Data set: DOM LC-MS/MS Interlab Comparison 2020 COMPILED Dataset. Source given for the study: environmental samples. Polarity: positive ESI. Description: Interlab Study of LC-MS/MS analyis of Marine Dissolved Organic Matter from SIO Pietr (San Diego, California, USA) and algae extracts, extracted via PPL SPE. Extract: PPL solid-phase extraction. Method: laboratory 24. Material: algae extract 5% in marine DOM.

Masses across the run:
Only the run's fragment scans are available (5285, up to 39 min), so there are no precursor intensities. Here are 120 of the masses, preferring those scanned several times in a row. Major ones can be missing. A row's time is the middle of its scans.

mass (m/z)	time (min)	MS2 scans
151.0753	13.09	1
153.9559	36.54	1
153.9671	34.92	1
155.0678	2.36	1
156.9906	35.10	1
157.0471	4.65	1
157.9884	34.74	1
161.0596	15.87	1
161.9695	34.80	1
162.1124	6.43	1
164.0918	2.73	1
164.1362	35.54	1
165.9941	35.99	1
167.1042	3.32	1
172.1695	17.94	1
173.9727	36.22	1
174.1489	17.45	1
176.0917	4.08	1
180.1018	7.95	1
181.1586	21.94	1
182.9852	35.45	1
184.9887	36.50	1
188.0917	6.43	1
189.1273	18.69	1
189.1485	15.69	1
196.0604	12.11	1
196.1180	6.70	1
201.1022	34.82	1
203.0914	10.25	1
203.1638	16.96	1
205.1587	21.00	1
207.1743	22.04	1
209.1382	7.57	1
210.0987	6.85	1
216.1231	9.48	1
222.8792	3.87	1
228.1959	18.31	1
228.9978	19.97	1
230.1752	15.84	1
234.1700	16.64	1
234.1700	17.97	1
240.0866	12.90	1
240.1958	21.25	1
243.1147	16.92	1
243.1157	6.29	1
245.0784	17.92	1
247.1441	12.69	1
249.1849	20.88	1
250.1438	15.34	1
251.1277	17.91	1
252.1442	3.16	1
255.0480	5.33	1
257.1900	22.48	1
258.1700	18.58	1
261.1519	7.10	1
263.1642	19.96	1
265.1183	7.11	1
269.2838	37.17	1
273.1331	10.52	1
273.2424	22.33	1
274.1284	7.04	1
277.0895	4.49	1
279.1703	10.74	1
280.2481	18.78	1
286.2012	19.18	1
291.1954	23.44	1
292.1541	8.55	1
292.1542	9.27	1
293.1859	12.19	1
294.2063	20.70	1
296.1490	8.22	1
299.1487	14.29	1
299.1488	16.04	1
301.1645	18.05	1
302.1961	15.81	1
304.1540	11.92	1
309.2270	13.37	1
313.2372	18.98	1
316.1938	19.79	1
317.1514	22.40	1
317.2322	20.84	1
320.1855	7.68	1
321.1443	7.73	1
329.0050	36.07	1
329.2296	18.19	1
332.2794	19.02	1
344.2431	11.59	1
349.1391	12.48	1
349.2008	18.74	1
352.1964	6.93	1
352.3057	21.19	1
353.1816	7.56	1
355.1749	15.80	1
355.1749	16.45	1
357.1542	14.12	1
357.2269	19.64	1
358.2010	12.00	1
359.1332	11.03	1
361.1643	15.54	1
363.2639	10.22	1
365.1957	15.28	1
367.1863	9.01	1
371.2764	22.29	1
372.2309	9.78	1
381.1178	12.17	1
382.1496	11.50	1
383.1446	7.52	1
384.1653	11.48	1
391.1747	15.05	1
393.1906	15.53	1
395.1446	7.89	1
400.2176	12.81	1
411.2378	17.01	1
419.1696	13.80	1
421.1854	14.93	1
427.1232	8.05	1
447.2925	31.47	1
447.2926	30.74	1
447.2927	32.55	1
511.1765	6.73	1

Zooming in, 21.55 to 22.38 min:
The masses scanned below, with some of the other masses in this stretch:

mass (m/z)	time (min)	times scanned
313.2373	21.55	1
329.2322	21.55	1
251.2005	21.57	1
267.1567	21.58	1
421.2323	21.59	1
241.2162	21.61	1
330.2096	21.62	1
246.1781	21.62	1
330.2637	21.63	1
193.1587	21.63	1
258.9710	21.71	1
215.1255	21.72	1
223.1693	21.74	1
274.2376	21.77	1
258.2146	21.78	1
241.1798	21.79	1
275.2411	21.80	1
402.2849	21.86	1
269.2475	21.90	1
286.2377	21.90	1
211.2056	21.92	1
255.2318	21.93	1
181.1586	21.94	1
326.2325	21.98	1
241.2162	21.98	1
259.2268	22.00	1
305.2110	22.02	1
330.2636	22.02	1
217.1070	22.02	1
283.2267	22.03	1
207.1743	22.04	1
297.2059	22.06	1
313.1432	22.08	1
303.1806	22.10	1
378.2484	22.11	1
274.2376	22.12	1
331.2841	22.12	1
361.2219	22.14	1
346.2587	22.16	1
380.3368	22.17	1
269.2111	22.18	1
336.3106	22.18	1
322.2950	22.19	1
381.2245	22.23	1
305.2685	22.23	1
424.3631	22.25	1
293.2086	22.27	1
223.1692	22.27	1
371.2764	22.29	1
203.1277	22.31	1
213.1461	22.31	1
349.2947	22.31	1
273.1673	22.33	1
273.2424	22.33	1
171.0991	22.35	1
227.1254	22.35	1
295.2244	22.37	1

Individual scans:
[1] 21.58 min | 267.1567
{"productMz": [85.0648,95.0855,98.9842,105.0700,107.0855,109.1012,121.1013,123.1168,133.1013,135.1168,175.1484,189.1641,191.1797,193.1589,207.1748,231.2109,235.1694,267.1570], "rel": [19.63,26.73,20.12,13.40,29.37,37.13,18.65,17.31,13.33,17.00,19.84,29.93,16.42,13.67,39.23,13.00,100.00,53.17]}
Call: Ion C13H24NaO4+, likely [M+Na]+ of C13H24O4; structure open. Another ion of the same compound would help confirm this. Estimated probability 0.91.
Peak formulas, by exact mass: 267.1570 = C13H24NaO4+ precursor; 193.1589 = C13H21O+; 175.1484 = C13H19+; 135.1168 = C10H15+; 133.1013 = C10H13+; 123.1168 = C9H15+; 121.1013 = C9H13+; 109.1012 = C8H13+; 107.0855 = C8H11+; 105.0700 = C8H9+; 95.0855 = C7H11+; 85.0648 = C5H9O+

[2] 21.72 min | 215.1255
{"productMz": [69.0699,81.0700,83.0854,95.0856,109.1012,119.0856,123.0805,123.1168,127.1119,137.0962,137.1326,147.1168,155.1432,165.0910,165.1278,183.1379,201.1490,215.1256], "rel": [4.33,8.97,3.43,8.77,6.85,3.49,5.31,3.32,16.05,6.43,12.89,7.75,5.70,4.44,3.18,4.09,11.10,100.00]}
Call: No confident match or formula.

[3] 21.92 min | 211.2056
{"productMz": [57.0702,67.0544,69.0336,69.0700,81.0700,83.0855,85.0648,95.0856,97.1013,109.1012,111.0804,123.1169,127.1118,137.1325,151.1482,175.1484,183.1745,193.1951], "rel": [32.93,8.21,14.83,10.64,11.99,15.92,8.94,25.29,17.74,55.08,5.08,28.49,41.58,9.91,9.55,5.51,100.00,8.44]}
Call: Ion formula C14H27O+; adduct and structure open. Estimated probability 1.00.
Peak formulas, by exact mass: 193.1951 = C14H25+; 183.1745 = C12H23O+; 151.1482 = C11H19+; 137.1325 = C10H17+; 127.1118 = C8H15O+; 123.1169 = C9H15+; 111.0804 = C7H11O+; 109.1012 = C8H13+; 97.1013 = C7H13+; 95.0856 = C7H11+; 85.0648 = C5H9O+; 83.0855 = C6H11+; 81.0700 = C6H9+; 69.0700 = C5H9+; 69.0336 = C4H5O+; 67.0544 = C5H7+; 57.0702 = C4H9+

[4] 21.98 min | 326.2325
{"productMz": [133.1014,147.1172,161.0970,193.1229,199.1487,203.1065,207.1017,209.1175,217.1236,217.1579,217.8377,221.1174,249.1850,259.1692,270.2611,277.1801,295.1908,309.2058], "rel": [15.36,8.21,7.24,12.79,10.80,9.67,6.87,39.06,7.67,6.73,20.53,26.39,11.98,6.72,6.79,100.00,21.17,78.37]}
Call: Ion formula C18H32NO4+; adduct and structure open. Estimated probability 1.00.
Peak formulas, by exact mass: 309.2058 = C18H29O4+; 295.1908 = C17H27O4+; 277.1801 = C17H25O3+; 259.1692 = C17H23O2+; 249.1850 = C16H25O2+; 217.1579 = C15H21O+; 209.1175 = C12H17O3+; 199.1487 = C15H19+; 193.1229 = C12H17O2+; 161.0970 = C11H13O+; 147.1172 = C11H15+; 133.1014 = C10H13+

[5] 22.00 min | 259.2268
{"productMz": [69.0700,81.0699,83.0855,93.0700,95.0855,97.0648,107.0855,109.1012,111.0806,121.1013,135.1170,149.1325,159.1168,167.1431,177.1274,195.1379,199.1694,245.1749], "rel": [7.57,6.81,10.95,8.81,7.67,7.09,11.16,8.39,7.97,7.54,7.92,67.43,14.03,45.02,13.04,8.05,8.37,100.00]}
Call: Ion C15H31O3+, likely [M+H]+ of C15H30O3; structure open. Some main peaks are unassigned, so the spectrum may be mixed.

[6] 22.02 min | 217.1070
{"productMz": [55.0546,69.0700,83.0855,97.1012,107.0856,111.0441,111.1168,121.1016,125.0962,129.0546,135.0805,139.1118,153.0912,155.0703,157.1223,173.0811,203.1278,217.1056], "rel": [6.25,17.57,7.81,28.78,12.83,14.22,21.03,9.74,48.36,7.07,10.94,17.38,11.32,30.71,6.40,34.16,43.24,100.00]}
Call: Losses from the precursor: CH2O2 + H2O to 153.0912, C6H10O5 to 55.0546. Fragments with one fitting formula: 173.0811 C8H13O4+, 157.1223 C9H17O2+, 155.0703 C8H11O3+, 153.0912 C9H13O2+, 139.1118 C9H15O+, 129.0546 C6H9O3+, 125.0962 C8H13O+, 111.1168 C8H15+, 111.0441 C6H7O2+, 107.0856 C8H11+, 97.1012 C7H13+, 83.0855 C6H11+, 69.0700 C5H9+, 55.0546 C4H7+.

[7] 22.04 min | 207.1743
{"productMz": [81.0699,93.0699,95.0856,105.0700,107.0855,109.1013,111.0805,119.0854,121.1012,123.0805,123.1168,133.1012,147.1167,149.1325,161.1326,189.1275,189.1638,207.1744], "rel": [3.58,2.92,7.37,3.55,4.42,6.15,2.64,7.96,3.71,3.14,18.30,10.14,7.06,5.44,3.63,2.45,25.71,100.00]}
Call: Ion formula C14H23O+; adduct and structure open. Estimated probability 1.00.
Peak formulas, by exact mass: 207.1744 = C14H23O+ precursor; 189.1638 = C14H21+; 161.1326 = C12H17+; 149.1325 = C11H17+; 147.1167 = C11H15+; 133.1012 = C10H13+; 123.1168 = C9H15+; 123.0805 = C8H11O+; 121.1012 = C9H13+; 119.0854 = C9H11+; 111.0805 = C7H11O+; 109.1013 = C8H13+; 107.0855 = C8H11+; 105.0700 = C8H9+; 95.0856 = C7H11+; 93.0699 = C7H9+; 81.0699 = C6H9+

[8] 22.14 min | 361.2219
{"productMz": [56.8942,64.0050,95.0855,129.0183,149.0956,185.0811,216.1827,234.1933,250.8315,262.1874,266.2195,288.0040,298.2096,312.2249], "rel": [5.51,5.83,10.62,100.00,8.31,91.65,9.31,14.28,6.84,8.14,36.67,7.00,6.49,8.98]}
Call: [M+H]+ of C18H32O7; probably Tributyl citrate, CCCCOC(=O)CC(O)(CC(=O)OCCCC)C(=O)OCCCC or a near isomer. Estimated probability 0.88.
Ranked candidates for C18H32O7 [M+H]+: Tributyl citrate, CCCCOC(=O)CC(O)(CC(=O)OCCCC)C(=O)OCCCC: 38%; tris(2-methylpropyl) 2-hydroxypropane-1,2,3-tricarboxylate, CC(C)COC(=O)CC(O)(CC(=O)OCC(C)C)C(=O)OCC(C)C: 8%; dibutyl 2-(1-butylperoxyethenyl)-2-hydroxybutanedioate, C=C(OOCCCC)C(O)(CC(=O)OCCCC)C(=O)OCCCC: 7%; not listed: 47%
Peak formulas, by exact mass: 185.0811 = C9H13O4+; 149.0956 = C10H13O+; 129.0183 = C5H5O4+; 95.0855 = C7H11+

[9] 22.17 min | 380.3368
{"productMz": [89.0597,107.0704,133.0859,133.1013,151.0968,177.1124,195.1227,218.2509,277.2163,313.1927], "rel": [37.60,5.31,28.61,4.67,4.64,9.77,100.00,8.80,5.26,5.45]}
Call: [M+NH4]+ of C20H42O5; a weak lead is 3,6,9,12-Tetraoxatetracosan-1-ol, CCCCCCCCCCCCOCCOCCOCCOCCO or something close to it. Estimated probability 0.67.
Peak formulas, by exact mass: 195.1227 = C8H19O5+; 151.0968 = C6H15O4+; 133.1013 = C10H13+; 107.0704 = C4H11O3+

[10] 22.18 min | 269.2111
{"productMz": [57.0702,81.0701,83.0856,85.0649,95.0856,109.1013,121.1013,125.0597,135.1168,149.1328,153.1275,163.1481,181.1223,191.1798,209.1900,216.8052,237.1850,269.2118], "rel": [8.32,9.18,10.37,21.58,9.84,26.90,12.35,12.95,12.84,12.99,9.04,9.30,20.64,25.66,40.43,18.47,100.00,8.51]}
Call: Ion C16H29O3+, likely [M+H]+ of C16H28O3; structure open. Estimated probability 0.86.
Peak formulas, by exact mass: 269.2118 = C16H29O3+ precursor; 237.1850 = C15H25O2+; 209.1900 = C14H25O+; 191.1798 = C14H23+; 181.1223 = C11H17O2+; 163.1481 = C12H19+; 153.1275 = C10H17O+; 149.1328 = C11H17+; 135.1168 = C10H15+; 125.0597 = C7H9O2+; 121.1013 = C9H13+; 109.1013 = C8H13+; 95.0856 = C7H11+; 85.0649 = C5H9O+; 83.0856 = C6H11+; 81.0701 = C6H9+; 57.0702 = C4H9+

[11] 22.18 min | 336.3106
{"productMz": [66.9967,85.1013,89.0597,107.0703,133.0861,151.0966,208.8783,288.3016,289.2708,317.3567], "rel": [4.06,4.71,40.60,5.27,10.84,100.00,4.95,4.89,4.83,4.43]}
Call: [M+NH4]+ of C18H38O4: Triethylene Glycol Monododecyl Ether, CCCCCCCCCCCCOCCOCCOCCO, or an isomer much like it. Estimated probability 0.91.
Ranked candidates for C18H38O4 [M+NH4]+: Triethylene Glycol Monododecyl Ether, CCCCCCCCCCCCOCCOCCOCCO: 35%; 2-[2-[2-(10-methylundecoxy)ethoxy]ethoxy]ethanol, CC(C)CCCCCCCCCOCCOCCOCCO: 6%; 2-[2-[2-(3-methylundecoxy)ethoxy]ethoxy]ethanol, CCCCCCCCC(C)CCOCCOCCOCCO: 5%; 2-[2-[2-(9-methylundecoxy)ethoxy]ethoxy]ethanol, CCC(C)CCCCCCCCOCCOCCOCCO: 4%; 2-[2-[2-(5-methylundecoxy)ethoxy]ethoxy]ethanol, CCCCCCC(C)CCCCOCCOCCOCCO: 3%; not listed: 47%
Peak formulas, by exact mass: 151.0966 = C6H15O4+; 107.0703 = C4H11O3+; 85.1013 = C6H13+

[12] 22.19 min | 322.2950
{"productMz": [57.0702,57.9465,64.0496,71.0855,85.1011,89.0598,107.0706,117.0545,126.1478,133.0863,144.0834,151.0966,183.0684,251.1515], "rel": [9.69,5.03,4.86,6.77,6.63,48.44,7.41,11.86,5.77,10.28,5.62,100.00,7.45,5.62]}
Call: [M+NH4]+ of C17H36O4; probably 2-[2-(2-undecoxyethoxy)ethoxy]ethanol, CCCCCCCCCCCOCCOCCOCCO or a near isomer. Estimated probability 0.70.
Peak formulas, by exact mass: 151.0966 = C6H15O4+; 117.0545 = C5H9O3+; 107.0706 = C4H11O3+; 85.1011 = C6H13+; 71.0855 = C5H11+; 57.0702 = C4H9+

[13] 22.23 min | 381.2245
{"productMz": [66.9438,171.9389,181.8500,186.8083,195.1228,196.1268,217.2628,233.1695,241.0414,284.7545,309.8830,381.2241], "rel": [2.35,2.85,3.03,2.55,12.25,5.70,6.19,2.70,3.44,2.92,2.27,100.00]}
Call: Best ion formula, uncertain: C19H34NaO6+. Another ion of the same compound would help confirm this.

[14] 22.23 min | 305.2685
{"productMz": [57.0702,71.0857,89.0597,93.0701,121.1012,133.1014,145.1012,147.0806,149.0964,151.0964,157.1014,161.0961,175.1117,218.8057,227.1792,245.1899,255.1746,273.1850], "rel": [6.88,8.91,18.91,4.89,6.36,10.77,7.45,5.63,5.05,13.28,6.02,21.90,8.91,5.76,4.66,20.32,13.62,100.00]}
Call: Ion formula C17H37O4+; adduct and structure open.

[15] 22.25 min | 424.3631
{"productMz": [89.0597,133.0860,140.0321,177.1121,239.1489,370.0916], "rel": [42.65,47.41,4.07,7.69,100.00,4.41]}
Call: [M+NH4]+ of C22H46O6; probably Laureth-5, CCCCCCCCCCCCOCCOCCOCCOCCOCCO or a near isomer. Estimated probability 0.76.
Ranked candidates for C22H46O6 [M+NH4]+: Laureth-5, CCCCCCCCCCCCOCCOCCOCCOCCOCCO: 48%; CCCCCCCCCCC(C)OCCOCCOCCOCCOCCO: 17%; CCCCCCCCCC(CC)OCCOCCOCCOCCOCCO: 9%; CCCCCCCC(CCCC)OCCOCCOCCOCCOCCO: 4%; not listed: 22%
Peak formulas, by exact mass: 239.1489 = C10H23O6+

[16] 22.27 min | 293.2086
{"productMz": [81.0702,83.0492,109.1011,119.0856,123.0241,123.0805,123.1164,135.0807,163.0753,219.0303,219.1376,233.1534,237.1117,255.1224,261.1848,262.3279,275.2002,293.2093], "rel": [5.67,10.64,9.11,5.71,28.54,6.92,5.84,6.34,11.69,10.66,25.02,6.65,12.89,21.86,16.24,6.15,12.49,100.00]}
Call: Ion formula C16H30NaO3+; adduct and structure open. Another ion of the same compound would help confirm this.

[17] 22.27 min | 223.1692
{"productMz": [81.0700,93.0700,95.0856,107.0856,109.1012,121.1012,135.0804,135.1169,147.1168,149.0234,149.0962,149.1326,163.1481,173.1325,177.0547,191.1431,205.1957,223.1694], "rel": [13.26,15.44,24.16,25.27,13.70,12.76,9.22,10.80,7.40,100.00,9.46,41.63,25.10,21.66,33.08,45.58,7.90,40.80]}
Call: Ion formula C14H23O2+; adduct and structure open. Estimated probability 0.92.
Peak formulas, by exact mass: 223.1694 = C14H23O2+ precursor; 191.1431 = C13H19O+; 173.1325 = C13H17+; 163.1481 = C12H19+; 149.1326 = C11H17+; 149.0962 = C10H13O+; 147.1168 = C11H15+; 135.1169 = C10H15+; 135.0804 = C9H11O+; 121.1012 = C9H13+; 109.1012 = C8H13+; 107.0856 = C8H11+; 95.0856 = C7H11+; 93.0700 = C7H9+; 81.0700 = C6H9+

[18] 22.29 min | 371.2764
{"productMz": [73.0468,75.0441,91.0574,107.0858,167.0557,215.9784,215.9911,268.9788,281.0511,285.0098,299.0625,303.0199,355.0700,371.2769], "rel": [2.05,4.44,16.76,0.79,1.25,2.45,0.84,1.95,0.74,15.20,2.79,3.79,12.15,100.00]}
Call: Ion formula C19H40NaO5+; adduct and structure open. Another ion of the same compound would help confirm this.

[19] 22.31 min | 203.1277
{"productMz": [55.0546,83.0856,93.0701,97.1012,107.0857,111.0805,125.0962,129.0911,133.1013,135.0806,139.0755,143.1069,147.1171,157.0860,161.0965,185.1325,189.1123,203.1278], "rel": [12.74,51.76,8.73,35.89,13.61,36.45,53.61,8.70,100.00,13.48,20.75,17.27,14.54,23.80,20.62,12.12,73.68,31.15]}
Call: Ion formula C10H19O4+; adduct and structure open. Estimated probability 1.00.
Peak formulas, by exact mass: 203.1278 = C10H19O4+ precursor; 189.1123 = C9H17O4+; 157.0860 = C8H13O3+; 143.1069 = C8H15O2+; 139.0755 = C8H11O2+; 135.0806 = C9H11O+; 129.0911 = C7H13O2+; 125.0962 = C8H13O+; 111.0805 = C7H11O+; 107.0857 = C8H11+; 97.1012 = C7H13+; 93.0701 = C7H9+; 83.0856 = C6H11+; 55.0546 = C4H7+

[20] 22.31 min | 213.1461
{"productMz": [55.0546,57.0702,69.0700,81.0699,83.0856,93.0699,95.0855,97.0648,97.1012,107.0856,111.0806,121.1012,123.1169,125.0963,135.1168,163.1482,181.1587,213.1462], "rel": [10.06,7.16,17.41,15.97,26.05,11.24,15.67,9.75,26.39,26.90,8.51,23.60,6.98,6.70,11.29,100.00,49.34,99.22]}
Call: Best ion formula, uncertain: C10H22NaO3+. Estimated probability 0.69.
Peak formulas, by exact mass: 213.1462 = C10H22NaO3+ precursor; 135.1168 = C10H15+; 125.0963 = C8H13O+; 123.1169 = C9H15+; 121.1012 = C9H13+; 111.0806 = C7H11O+; 107.0856 = C8H11+; 97.1012 = C7H13+; 97.0648 = C6H9O+; 95.0855 = C7H11+; 93.0699 = C7H9+; 83.0856 = C6H11+; 81.0699 = C6H9+; 69.0700 = C5H9+; 57.0702 = C4H9+; 55.0546 = C4H7+

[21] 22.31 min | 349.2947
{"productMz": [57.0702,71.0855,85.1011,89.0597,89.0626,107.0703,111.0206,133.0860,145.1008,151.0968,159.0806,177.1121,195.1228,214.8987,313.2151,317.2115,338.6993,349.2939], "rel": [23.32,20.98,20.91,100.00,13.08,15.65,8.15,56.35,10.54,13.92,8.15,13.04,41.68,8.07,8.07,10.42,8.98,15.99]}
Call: Ion C19H41O5+, likely [M+H]+ of C19H40O5; structure open. Estimated probability 0.94.
Peak formulas, by exact mass: 349.2939 = C19H41O5+ precursor; 195.1228 = C8H19O5+; 151.0968 = C6H15O4+; 145.1008 = C11H13+; 107.0703 = C4H11O3+; 85.1011 = C6H13+; 71.0855 = C5H11+; 57.0702 = C4H9+

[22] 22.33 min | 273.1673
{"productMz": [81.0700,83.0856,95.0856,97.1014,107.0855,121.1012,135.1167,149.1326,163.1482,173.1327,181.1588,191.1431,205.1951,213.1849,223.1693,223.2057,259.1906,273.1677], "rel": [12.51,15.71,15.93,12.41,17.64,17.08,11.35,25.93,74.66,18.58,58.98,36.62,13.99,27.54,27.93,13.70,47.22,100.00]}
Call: Fragments with one fitting formula: 173.1327 C13H17+, 163.1482 C12H19+, 149.1326 C11H17+, 135.1167 C10H15+, 121.1012 C9H13+, 107.0855 C8H11+, 97.1014 C7H13+, 95.0856 C7H11+, 83.0856 C6H11+, 81.0700 C6H9+.

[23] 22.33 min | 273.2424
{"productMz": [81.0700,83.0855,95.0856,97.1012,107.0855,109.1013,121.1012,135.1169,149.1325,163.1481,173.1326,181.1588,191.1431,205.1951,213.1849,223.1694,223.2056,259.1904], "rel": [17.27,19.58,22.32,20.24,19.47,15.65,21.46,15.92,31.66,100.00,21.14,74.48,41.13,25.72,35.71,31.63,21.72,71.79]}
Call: Ion C16H33O3+, likely [M+H]+ of C16H32O3; structure open.

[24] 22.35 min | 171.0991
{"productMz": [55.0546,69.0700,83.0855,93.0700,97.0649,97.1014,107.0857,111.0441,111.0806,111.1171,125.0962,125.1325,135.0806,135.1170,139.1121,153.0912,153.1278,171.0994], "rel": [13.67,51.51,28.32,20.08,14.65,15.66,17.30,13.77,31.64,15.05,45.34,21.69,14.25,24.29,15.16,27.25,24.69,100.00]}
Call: Fragments with one fitting formula: 111.0441 C6H7O2+, 97.0649 C6H9O+.

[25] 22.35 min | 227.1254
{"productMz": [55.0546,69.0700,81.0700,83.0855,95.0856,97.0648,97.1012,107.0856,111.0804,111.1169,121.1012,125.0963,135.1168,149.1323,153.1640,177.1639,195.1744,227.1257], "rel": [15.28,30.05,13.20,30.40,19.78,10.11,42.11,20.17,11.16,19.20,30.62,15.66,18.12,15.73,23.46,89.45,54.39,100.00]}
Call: Ion C10H20NaO4+, likely [M+Na]+ of C10H20O4; structure open. Estimated probability 0.86.
Peak formulas, by exact mass: 227.1257 = C10H20NaO4+ precursor; 135.1168 = C10H15+; 125.0963 = C8H13O+; 121.1012 = C9H13+; 111.1169 = C8H15+; 111.0804 = C7H11O+; 107.0856 = C8H11+; 97.1012 = C7H13+; 97.0648 = C6H9O+; 95.0856 = C7H11+; 83.0855 = C6H11+; 81.0700 = C6H9+; 69.0700 = C5H9+; 55.0546 = C4H7+

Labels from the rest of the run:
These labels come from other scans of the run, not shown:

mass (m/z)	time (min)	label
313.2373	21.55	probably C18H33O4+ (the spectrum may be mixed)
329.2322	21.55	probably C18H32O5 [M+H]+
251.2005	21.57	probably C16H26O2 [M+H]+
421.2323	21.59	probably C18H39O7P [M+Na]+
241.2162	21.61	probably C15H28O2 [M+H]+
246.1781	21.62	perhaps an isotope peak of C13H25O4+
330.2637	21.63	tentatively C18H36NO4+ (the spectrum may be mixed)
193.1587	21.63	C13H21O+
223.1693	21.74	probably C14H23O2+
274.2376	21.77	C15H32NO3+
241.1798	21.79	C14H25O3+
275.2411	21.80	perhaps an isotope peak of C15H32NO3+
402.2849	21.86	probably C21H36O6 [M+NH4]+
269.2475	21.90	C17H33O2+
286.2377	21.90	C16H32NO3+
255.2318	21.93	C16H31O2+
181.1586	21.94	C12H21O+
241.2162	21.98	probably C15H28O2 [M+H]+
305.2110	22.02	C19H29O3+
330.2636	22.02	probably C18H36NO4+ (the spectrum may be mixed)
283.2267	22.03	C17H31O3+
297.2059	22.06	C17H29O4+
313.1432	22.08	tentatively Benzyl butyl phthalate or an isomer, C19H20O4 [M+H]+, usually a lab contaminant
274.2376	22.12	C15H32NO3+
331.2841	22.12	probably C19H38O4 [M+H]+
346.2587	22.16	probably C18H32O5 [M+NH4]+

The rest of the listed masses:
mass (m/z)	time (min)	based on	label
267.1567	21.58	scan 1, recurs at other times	probably C13H24O4 [M+Na]+ (perhaps background, or a peak's tail)
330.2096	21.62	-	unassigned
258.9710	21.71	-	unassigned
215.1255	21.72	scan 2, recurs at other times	unassigned (perhaps background, or a peak's tail)
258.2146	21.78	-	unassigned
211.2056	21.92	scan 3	C14H27O+
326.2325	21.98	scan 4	C18H32NO4+
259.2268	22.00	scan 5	probably C15H30O3 [M+H]+ (the spectrum may be mixed)
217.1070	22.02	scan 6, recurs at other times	unassigned (perhaps background, or a peak's tail)
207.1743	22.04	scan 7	C14H23O+
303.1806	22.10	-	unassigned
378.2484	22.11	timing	probably [M+NH4]+ of the molecule that gives 361.2219 (likely Tributyl citrate or an isomer), usually a lab contaminant
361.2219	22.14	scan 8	likely Tributyl citrate or an isomer, C18H32O7 [M+H]+, usually a lab contaminant
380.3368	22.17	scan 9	tentatively 3,6,9,12-Tetraoxatetracosan-1-ol or an isomer, C20H42O5 [M+NH4]+, usually a lab contaminant
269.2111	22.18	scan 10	probably C16H28O3 [M+H]+
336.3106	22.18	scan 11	Triethylene Glycol Monododecyl Ether or an isomer, C18H38O4 [M+NH4]+, usually a lab contaminant
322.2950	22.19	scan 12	likely 2-[2-(2-undecoxyethoxy)ethoxy]ethanol or an isomer, C17H36O4 [M+NH4]+, usually a lab contaminant
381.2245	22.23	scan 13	tentatively C19H34NaO6+
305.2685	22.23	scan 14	probably C17H37O4+
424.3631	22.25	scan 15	likely Laureth-5 or an isomer, C22H46O6 [M+NH4]+, usually a lab contaminant
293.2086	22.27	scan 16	probably C16H30NaO3+
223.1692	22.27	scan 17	C14H23O2+
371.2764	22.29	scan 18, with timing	probably [M+Na]+ of the molecule that gives 349.2947 (C19H40O5)
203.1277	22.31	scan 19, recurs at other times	C10H19O4+ (perhaps background, or a peak's tail)
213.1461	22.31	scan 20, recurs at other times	tentatively C10H22NaO3+ (perhaps background, or a peak's tail)
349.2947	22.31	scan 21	probably C19H40O5 [M+H]+
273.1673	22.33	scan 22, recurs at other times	unassigned (perhaps background, or a peak's tail)
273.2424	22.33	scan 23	probably C16H32O3 [M+H]+
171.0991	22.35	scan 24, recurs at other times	unassigned (perhaps background, or a peak's tail)
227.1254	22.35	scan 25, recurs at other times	probably C10H20O4 [M+Na]+ (perhaps background, or a peak's tail)
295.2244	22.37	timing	probably [M+Na]+ of the molecule that gives 273.2424 (C16H32O3)

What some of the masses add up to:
- At 22.14 min, 2 masses probably come from one molecule, likely Tributyl citrate or an isomer (C18H32O7), usually a lab contaminant: 361.2219 [M+H]+ and 378.2484 [M+NH4]+.
- At 22.31 min, 2 masses probably come from one molecule, C19H40O5: 349.2947 [M+H]+ and 371.2764 [M+Na]+.
- At 22.33 min, 2 masses probably come from one molecule, C16H32O3: 273.2424 [M+H]+ and 295.2244 [M+Na]+.